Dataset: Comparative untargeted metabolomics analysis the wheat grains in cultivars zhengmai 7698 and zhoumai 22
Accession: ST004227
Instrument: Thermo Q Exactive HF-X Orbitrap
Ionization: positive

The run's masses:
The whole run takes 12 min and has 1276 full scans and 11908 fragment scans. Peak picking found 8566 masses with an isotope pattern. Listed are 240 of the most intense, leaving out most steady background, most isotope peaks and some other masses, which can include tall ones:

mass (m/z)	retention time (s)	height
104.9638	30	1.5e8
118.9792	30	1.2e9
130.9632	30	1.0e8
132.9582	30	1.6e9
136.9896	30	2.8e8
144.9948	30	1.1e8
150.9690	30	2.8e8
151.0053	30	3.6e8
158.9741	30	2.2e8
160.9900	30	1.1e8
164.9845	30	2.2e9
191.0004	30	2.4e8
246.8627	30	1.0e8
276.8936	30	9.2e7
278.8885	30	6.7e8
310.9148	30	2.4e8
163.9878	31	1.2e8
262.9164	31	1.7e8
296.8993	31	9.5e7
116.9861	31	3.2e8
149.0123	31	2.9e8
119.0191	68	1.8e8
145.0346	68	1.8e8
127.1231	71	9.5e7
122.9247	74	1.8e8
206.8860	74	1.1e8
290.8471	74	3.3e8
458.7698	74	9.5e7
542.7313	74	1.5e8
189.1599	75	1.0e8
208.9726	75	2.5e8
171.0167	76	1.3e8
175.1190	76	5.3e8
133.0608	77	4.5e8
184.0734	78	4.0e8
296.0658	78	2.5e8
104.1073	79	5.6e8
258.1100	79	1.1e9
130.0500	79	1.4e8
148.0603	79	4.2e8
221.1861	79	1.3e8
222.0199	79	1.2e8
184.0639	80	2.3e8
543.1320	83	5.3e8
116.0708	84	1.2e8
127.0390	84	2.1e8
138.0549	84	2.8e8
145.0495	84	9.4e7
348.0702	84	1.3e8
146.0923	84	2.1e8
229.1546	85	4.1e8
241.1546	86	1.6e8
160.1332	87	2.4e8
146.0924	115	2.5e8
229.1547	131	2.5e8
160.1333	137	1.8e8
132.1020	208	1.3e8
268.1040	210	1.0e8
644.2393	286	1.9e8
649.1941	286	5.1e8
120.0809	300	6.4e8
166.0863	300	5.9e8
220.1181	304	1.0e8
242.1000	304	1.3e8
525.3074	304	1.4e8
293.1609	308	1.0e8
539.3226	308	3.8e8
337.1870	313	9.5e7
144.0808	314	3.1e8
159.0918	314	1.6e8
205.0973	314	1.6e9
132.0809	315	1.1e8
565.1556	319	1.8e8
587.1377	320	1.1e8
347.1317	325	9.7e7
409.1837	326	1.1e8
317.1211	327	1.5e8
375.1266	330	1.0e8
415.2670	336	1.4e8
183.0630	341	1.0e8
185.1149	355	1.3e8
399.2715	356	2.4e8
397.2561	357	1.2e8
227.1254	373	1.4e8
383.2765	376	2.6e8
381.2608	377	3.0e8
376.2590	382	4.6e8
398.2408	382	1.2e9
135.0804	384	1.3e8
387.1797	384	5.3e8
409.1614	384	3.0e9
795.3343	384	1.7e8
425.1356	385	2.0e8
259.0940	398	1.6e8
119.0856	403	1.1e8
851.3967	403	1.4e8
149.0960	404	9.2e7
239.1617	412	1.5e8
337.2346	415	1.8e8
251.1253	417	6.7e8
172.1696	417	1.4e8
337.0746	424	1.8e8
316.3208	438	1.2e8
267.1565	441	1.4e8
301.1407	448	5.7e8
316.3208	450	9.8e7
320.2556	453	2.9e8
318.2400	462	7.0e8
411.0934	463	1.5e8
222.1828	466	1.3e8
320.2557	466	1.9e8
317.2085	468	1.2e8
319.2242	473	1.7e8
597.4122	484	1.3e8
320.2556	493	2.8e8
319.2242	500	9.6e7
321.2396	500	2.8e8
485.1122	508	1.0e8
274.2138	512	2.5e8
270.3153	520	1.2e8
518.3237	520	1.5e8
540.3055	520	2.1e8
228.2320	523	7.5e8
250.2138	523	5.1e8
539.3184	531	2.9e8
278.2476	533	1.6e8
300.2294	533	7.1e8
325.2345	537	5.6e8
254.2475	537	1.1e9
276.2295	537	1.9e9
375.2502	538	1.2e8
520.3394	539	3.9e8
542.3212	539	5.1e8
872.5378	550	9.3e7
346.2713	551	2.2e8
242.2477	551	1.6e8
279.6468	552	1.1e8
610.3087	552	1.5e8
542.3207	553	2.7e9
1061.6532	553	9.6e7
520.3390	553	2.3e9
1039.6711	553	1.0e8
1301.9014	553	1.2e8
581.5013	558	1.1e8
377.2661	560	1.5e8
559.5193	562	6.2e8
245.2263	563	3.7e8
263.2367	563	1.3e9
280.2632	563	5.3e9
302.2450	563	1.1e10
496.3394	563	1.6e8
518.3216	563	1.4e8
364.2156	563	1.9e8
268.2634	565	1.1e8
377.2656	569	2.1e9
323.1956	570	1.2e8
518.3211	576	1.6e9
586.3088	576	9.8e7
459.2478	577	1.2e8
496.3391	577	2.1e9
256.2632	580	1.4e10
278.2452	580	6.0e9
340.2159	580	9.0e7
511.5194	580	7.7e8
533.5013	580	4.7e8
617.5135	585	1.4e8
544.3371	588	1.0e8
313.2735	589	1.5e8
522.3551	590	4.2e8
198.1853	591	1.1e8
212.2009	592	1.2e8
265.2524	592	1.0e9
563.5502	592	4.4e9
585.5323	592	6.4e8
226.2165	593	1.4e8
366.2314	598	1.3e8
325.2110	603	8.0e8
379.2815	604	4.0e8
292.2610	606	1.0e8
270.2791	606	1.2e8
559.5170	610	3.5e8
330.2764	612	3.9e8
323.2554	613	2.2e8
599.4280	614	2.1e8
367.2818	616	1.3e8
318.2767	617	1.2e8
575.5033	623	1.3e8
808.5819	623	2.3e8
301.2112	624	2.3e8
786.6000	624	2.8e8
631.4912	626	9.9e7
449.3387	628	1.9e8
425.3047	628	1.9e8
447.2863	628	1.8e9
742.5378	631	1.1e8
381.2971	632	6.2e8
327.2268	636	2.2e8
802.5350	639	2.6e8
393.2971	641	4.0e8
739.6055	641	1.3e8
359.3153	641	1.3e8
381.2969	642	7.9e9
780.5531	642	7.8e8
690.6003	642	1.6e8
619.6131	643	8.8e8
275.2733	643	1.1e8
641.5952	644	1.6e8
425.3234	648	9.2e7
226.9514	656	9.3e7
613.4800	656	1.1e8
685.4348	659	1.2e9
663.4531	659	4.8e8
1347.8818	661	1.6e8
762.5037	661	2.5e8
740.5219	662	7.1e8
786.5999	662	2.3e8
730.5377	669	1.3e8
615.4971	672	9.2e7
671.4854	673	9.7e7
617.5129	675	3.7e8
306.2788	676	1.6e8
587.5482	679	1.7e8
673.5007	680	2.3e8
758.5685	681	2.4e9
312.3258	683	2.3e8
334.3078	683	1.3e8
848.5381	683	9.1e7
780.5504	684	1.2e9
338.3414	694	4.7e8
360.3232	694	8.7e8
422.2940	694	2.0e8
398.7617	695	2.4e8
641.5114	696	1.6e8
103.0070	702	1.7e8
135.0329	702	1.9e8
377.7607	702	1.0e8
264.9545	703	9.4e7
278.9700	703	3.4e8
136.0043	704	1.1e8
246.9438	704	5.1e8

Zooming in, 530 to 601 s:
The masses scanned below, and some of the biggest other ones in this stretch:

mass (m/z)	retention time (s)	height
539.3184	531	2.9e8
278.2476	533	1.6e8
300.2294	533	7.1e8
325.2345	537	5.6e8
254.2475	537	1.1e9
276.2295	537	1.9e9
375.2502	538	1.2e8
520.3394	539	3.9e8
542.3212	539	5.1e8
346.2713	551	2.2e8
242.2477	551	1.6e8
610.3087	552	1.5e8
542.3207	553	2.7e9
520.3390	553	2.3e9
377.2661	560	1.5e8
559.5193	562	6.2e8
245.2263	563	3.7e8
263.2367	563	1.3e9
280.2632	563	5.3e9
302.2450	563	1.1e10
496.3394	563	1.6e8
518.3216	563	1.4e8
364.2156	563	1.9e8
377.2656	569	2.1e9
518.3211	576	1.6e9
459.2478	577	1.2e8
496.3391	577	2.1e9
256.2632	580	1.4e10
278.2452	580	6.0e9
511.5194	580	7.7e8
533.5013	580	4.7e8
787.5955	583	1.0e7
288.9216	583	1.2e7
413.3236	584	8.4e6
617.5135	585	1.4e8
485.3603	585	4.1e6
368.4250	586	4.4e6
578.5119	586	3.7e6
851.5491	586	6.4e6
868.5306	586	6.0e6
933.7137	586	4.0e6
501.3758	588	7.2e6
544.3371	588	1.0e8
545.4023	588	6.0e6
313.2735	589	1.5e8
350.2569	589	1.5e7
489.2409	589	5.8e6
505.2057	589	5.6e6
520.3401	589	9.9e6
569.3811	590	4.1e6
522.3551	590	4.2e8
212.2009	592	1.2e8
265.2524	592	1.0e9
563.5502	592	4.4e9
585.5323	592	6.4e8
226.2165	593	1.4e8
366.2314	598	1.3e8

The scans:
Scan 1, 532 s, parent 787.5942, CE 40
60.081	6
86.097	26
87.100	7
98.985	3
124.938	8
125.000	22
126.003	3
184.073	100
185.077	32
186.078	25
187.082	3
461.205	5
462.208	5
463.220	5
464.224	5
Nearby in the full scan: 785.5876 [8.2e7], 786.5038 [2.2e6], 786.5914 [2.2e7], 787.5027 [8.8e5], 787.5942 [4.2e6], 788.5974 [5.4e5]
Small ions: 86.097 C5H12N+, 60.081 C3H10N+. No confident formula. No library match.

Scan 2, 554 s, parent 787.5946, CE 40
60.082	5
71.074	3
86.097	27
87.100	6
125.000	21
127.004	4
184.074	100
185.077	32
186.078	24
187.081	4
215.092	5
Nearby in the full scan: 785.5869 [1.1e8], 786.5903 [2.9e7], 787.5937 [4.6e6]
Small ions: 86.097 C5H12N+, 60.082 C3H10N+. No confident formula. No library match.

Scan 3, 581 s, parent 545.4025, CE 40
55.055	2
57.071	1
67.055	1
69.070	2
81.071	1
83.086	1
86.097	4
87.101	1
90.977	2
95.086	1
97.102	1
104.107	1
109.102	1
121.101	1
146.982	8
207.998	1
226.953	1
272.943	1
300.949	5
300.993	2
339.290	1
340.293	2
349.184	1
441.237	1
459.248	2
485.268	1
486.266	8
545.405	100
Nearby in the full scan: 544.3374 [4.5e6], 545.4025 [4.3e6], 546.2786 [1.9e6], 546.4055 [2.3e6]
Small ions: 121.101 C9H13+, 109.102 C8H13+, 104.107 C5H14NO+, 97.102 C7H13+, 95.086 C7H11+, 86.097 C5H12N+, 83.086 C6H11+, 81.071 C6H9+, 69.070 C5H9+, 67.055 C5H7+, 57.071 C4H9+, 55.055 C4H7+. Possible markers: 104.107 (choline), 86.097 (leucine or isoleucine immonium). No confident formula. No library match.

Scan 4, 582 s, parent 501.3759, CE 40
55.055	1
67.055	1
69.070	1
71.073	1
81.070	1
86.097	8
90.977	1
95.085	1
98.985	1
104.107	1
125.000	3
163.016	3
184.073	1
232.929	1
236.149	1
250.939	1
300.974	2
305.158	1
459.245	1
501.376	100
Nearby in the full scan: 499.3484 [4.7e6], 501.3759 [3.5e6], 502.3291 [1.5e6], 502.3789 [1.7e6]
Small ions: 104.107 C5H14NO+, 95.085 C7H11+, 86.097 C5H12N+, 81.070 C6H9+, 69.070 C5H9+, 67.055 C5H7+, 55.055 C4H7+. No confident formula. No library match.

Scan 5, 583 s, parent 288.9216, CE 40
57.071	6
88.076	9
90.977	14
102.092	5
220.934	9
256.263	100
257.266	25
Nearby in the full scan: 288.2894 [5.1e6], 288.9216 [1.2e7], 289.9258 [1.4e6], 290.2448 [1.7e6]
Likely inorganic or metal-containing ion. This scan alone may not settle the call.

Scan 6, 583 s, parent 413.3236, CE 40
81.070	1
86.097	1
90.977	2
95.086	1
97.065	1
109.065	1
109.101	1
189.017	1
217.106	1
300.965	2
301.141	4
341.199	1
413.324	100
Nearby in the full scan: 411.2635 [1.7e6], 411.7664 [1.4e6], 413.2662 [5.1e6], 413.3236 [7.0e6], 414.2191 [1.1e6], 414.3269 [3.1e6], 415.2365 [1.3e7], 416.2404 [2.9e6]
Small ions: 109.101 C8H13+, 97.065 C6H9O+, 95.086 C7H11+, 86.097 C5H12N+, 81.070 C6H9+. Possible markers: 86.097 (leucine or isoleucine immonium). No confident formula. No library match.

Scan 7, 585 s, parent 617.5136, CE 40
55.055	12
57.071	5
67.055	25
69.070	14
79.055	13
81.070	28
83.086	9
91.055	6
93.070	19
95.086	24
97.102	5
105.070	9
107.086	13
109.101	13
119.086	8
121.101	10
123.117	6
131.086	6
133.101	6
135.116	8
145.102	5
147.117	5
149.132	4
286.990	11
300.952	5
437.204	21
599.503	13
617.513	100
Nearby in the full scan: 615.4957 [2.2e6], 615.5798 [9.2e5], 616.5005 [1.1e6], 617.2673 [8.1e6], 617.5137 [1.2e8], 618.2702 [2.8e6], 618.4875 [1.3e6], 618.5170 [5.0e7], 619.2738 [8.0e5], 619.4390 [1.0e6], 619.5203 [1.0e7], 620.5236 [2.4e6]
Ion formula probably C39H69O5+.
Peak formulas, by exact mass:
  m/z 55.055 C4H7+
  m/z 57.071 C4H9+
  m/z 67.055 C5H7+
  m/z 69.070 C5H9+
  m/z 79.055 C6H7+
  m/z 81.070 C6H9+
  m/z 83.086 C6H11+
  m/z 91.055 C7H7+
  m/z 93.070 C7H9+
  m/z 95.086 C7H11+
  m/z 97.102 C7H13+
  m/z 105.070 C8H9+
  m/z 107.086 C8H11+
  m/z 109.101 C8H13+
  m/z 119.086 C9H11+
  m/z 121.101 C9H13+
  m/z 123.117 C9H15+
  m/z 131.086 C10H11+
  m/z 133.101 C10H13+
  m/z 135.116 C10H15+
  m/z 145.102 C11H13+
  m/z 147.117 C11H15+
  m/z 149.132 C11H17+
  m/z 599.503 C39H67O4+ loss of H2O
  m/z 617.513 C39H69O5+ (precursor)

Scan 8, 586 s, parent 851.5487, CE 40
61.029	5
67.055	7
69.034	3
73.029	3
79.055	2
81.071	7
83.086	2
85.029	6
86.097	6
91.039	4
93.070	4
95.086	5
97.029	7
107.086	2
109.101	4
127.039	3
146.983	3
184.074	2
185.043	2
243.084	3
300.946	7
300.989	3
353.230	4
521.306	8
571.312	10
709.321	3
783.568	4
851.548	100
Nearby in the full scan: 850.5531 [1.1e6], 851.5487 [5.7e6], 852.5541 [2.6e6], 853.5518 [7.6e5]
Small ions: 109.101 C8H13+, 107.086 C8H11+, 97.029 C5H5O2+, 95.086 C7H11+, 93.070 C7H9+, 91.039 C3H7O3+, 86.097 C5H12N+, 85.029 C4H5O2+, 83.086 C6H11+, 81.071 C6H9+, 79.055 C6H7+, 73.029 C3H5O2+, 69.034 C4H5O+, 67.055 C5H7+, 61.029 C2H5O2+. No confident formula. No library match.

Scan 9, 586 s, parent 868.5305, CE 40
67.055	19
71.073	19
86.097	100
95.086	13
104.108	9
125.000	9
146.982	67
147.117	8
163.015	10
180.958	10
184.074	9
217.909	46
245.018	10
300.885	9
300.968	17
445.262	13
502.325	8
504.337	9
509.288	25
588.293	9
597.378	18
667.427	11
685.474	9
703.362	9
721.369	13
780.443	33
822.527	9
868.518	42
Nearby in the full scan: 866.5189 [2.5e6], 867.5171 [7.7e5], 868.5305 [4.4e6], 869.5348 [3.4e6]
A weak lead: PC 36:4;O4, C44H80NO12P, [M+Na]+.
Peak formulas, by exact mass:
  m/z 67.055 C5H7+
  m/z 86.097 C5H12N+
  m/z 95.086 C7H11+
  m/z 104.108 C5H14NO+
  m/z 146.982 C2H5NaO4P+
  m/z 147.117 C11H15+
  m/z 245.018 C7H11NaO6P+
  m/z 780.443 C39H68NNaO11P+ loss of C5H12O
  m/z 822.527 C43H78NNaO10P+ loss of CH2O2

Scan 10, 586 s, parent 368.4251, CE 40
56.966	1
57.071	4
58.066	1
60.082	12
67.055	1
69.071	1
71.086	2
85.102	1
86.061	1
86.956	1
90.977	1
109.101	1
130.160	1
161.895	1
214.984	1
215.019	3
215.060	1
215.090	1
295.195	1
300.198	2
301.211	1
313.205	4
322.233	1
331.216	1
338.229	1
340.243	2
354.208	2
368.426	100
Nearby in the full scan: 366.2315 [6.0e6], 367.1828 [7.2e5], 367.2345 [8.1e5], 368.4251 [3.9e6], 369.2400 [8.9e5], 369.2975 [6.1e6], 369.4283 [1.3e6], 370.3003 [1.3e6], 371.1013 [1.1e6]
Likely formula C25H54N ([M]+, ion C25H54N+).
Peak formulas, by exact mass:
  m/z 57.071 C4H9+
  m/z 58.066 C3H8N+
  m/z 60.082 C3H10N+
  m/z 69.071 C5H9+
  m/z 71.086 C5H11+
  m/z 85.102 C6H13+
  m/z 130.160 C8H20N+
  m/z 368.426 C25H54N+ (precursor)
Ranked candidates for C25H54N [M]+:
  0.48 docosyl(trimethyl)azanium, CCCCCCCCCCCCCCCCCCCCCC[N+](C)(C)C
  0.52 not listed

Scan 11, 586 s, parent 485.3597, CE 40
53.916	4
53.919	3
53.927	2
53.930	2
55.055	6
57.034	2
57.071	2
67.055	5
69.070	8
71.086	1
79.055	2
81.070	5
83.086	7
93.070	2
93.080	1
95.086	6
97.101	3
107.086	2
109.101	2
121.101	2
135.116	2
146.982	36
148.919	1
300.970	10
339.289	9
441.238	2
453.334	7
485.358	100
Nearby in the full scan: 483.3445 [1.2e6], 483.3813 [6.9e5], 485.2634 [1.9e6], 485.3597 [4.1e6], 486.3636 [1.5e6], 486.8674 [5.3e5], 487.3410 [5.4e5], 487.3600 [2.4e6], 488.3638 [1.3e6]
Neutral losses: CH4O to 453.334. Small ions: 121.101 C9H13+, 109.101 C8H13+, 107.086 C8H11+, 97.101 C7H13+, 95.086 C7H11+, 93.070 C7H9+, 83.086 C6H11+, 81.070 C6H9+, 69.070 C5H9+, 67.055 C5H7+, 57.071 C4H9+, 57.034 C3H5O+, 55.055 C4H7+. No confident formula. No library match.

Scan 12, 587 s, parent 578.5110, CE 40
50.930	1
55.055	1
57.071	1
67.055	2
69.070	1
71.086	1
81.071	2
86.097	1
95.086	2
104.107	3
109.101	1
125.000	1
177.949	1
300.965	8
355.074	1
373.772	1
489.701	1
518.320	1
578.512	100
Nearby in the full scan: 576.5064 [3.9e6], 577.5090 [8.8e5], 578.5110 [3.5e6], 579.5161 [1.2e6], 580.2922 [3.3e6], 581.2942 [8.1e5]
Small ions: 109.101 C8H13+, 104.107 C5H14NO+, 95.086 C7H11+, 86.097 C5H12N+, 81.071 C6H9+, 71.086 C5H11+, 69.070 C5H9+, 67.055 C5H7+, 57.071 C4H9+, 55.055 C4H7+. Possible markers: 104.107 (choline), 86.097 (leucine or isoleucine immonium). No confident formula. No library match.

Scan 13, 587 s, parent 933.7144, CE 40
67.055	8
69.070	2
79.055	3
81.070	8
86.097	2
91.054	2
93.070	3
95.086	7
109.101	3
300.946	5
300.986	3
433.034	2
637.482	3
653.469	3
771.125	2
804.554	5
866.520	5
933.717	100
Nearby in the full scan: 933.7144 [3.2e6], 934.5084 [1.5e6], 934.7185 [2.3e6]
Small ions: 109.101 C8H13+, 95.086 C7H11+, 93.070 C7H9+, 91.054 C7H7+, 86.097 C5H12N+, 81.070 C6H9+, 79.055 C6H7+, 69.070 C5H9+, 67.055 C5H7+. Possible markers: 91.054 (benzyl or tropylium), 86.097 (leucine or isoleucine immonium). No confident formula. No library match.

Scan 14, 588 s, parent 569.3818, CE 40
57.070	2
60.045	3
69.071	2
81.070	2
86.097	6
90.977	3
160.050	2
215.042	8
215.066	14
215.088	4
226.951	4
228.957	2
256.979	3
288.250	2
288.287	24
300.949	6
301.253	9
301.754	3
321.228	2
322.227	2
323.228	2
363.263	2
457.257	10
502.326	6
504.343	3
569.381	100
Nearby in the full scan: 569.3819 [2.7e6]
Small ions: 86.097 C5H12N+, 81.070 C6H9+, 69.071 C5H9+, 60.045 C2H6NO+, 57.070 C4H9+. Possible markers: 86.097 (leucine or isoleucine immonium). No confident formula. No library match.

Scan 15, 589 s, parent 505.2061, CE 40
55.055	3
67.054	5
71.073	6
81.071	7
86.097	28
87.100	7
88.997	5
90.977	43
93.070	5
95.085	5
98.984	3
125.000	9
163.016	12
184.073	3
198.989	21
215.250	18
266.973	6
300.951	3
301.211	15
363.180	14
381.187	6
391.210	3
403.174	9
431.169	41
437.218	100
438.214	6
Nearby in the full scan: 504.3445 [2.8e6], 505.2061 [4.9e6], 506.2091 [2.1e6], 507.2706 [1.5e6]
Small ions: 86.097 C5H12N+, 81.071 C6H9+, 67.054 C5H7+. No confident formula. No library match.

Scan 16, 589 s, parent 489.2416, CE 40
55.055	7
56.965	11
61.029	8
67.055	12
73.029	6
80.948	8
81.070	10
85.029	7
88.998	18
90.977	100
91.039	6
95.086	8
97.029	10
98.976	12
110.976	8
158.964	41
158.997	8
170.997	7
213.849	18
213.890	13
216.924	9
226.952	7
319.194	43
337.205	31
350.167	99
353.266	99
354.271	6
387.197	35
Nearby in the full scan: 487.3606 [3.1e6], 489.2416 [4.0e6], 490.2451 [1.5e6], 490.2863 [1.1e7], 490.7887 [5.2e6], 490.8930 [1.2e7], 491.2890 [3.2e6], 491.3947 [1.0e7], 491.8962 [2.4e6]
Small ions: 97.029 C5H5O2+, 95.086 C7H11+, 91.039 C3H7O3+, 85.029 C4H5O2+, 81.070 C6H9+, 73.029 C3H5O2+, 67.055 C5H7+, 61.029 C2H5O2+, 55.055 C4H7+. Tentative formulas, best first: C22H43NaO6PS+ 0.12. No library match.

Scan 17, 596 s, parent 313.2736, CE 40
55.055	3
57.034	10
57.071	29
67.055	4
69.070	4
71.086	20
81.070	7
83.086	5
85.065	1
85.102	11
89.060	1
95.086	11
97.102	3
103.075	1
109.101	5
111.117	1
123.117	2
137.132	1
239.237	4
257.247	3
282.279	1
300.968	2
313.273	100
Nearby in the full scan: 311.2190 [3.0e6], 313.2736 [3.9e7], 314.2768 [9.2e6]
Ion formula C19H37O3+; adduct and structure open.
Peak formulas, by exact mass:
  m/z 55.055 C4H7+
  m/z 57.034 C3H5O+
  m/z 57.071 C4H9+
  m/z 67.055 C5H7+
  m/z 69.070 C5H9+
  m/z 71.086 C5H11+
  m/z 81.070 C6H9+
  m/z 83.086 C6H11+
  m/z 85.102 C6H13+
  m/z 95.086 C7H11+
  m/z 97.102 C7H13+
  m/z 103.075 C5H11O2+
  m/z 109.101 C8H13+
  m/z 111.117 C8H15+
  m/z 123.117 C9H15+
  m/z 239.237 C16H31O+ loss of C3H6O2
  m/z 257.247 C16H33O2+ loss of C3H4O
  m/z 313.273 C19H37O3+ (precursor)

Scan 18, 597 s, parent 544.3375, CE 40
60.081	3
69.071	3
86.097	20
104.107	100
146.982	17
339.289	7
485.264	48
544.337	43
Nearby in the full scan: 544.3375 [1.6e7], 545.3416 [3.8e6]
LPC 18:1, C26H52NO7P, [M+Na]+ (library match).
Peak formulas, by exact mass:
  m/z 86.097 C5H12N+
  m/z 104.107 C5H14NO+
  m/z 146.982 C2H5NaO4P+
  m/z 485.264 C23H43NaO7P+ loss of C3H9N
  m/z 544.337 C26H52NNaO7P+ (precursor)

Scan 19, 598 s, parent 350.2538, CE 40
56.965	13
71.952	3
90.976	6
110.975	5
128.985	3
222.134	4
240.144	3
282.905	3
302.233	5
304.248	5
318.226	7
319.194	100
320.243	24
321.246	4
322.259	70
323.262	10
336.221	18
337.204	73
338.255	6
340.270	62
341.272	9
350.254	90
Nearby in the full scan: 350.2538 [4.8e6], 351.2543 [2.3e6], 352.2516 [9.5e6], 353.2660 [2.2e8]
Neutral losses: CO to 322.259, CH2O to 320.243. No confident formula. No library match.

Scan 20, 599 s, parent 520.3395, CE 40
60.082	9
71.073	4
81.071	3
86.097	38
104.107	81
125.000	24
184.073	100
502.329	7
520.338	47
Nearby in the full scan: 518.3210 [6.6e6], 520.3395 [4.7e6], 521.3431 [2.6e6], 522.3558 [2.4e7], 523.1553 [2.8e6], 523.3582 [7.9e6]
Level 3: LPC 18:2 | C26H50NO7P | [M+H]+.
Peak formulas, by exact mass:
  m/z 60.082 C3H10N+
  m/z 86.097 C5H12N+
  m/z 104.107 C5H14NO+
  m/z 125.000 C2H6O4P+
  m/z 184.073 C5H15NO4P+
  m/z 502.329 C26H49NO6P+ loss of H2O
  m/z 520.338 C26H51NO7P+ (precursor)

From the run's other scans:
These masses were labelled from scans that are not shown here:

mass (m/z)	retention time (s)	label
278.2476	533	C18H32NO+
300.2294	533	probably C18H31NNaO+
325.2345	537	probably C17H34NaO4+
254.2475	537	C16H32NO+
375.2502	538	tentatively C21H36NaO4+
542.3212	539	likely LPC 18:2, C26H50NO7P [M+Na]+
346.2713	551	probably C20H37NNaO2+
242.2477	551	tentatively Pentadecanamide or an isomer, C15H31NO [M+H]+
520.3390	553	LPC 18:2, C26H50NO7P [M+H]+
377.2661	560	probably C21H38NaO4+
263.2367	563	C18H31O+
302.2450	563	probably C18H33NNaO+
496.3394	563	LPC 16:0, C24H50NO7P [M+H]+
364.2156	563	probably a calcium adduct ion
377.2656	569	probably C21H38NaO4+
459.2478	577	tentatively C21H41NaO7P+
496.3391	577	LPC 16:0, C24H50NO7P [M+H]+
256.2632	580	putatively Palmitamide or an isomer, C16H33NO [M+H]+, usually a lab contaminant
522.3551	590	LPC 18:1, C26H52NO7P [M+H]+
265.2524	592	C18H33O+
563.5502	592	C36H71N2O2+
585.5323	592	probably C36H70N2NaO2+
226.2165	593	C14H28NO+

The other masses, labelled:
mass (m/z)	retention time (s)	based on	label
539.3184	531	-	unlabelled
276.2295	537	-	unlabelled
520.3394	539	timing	probably [M+H]+ of the molecule that gives 542.3212 (likely LPC 18:2)
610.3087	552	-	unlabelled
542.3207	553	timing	probably [M+Na]+ of the molecule that gives 520.3390 (LPC 18:2)
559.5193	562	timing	probably [2M+H]+ of the molecule that gives 302.2450 (C18H33NO)
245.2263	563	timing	probably [M+H-H2O]+ of the molecule that gives 263.2367 (C18H30O)
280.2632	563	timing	probably [M+H]+ of the molecule that gives 302.2450 (C18H33NO)
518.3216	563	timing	probably [M+Na]+ of the molecule that gives 496.3394 (LPC 16:0)
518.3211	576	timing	probably [M+Na]+ of the molecule that gives 496.3391 (LPC 16:0)
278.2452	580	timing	probably [M+Na]+ of the molecule that gives 256.2632 (putatively Palmitamide or an isomer), usually a lab contaminant
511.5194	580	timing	probably [2M+H]+ of the molecule that gives 256.2632 (putatively Palmitamide or an isomer), usually a lab contaminant
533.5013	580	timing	probably [2M+Na]+ of the molecule that gives 256.2632 (putatively Palmitamide or an isomer), usually a lab contaminant
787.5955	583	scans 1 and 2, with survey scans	probably an isotope peak of 784.5818
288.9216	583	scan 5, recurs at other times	probably an inorganic or metal-containing ion (perhaps background, or a peak's tail)
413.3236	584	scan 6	unlabelled
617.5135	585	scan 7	tentatively C39H69O5+
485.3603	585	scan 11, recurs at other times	unlabelled (perhaps background, or a peak's tail)
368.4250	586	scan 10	probably C25H54N [M]+
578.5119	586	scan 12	unlabelled
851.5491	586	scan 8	unlabelled
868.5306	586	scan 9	tentatively PC 36:4;O4, C44H80NO12P [M+Na]+
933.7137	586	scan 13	unlabelled
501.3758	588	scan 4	unlabelled
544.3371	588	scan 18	putatively LPC 18:1, C26H52NO7P [M+Na]+
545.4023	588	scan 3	unlabelled
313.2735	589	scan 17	C19H37O3+
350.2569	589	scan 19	unlabelled
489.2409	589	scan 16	unlabelled
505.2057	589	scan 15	unlabelled
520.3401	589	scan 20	LPC 18:2, C26H50NO7P [M+H]+
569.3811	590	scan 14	unlabelled
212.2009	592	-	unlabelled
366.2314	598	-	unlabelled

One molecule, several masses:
- At 539 s, 2 masses probably come from one molecule, likely LPC 18:2 (C26H50NO7P): 542.3212 [M+Na]+ and 520.3394 [M+H]+.
- At 553 s, 2 masses probably come from one molecule, LPC 18:2 (C26H50NO7P): 520.3390 [M+H]+ and 542.3207 [M+Na]+.
- At 563 s, 2 masses probably come from one molecule, LPC 16:0 (C24H50NO7P): 496.3394 [M+H]+ and 518.3216 [M+Na]+.
- At 563 s, 3 masses probably come from one molecule, C18H33NO: 302.2450 [M+Na]+, 280.2632 [M+H]+ and 559.5193 [2M+H]+.
- At 563 s, 2 masses probably come from one molecule, C18H30O: 263.2367 [M+H]+ and 245.2263 [M+H-H2O]+.
- At 577 s, 2 masses probably come from one molecule, LPC 16:0 (C24H50NO7P): 496.3391 [M+H]+ and 518.3211 [M+Na]+.
- At 580 s, 4 masses probably come from one molecule, putatively Palmitamide or an isomer (C16H33NO), usually a lab contaminant: 256.2632 [M+H]+, 278.2452 [M+Na]+, 511.5194 [2M+H]+ and 533.5013 [2M+Na]+.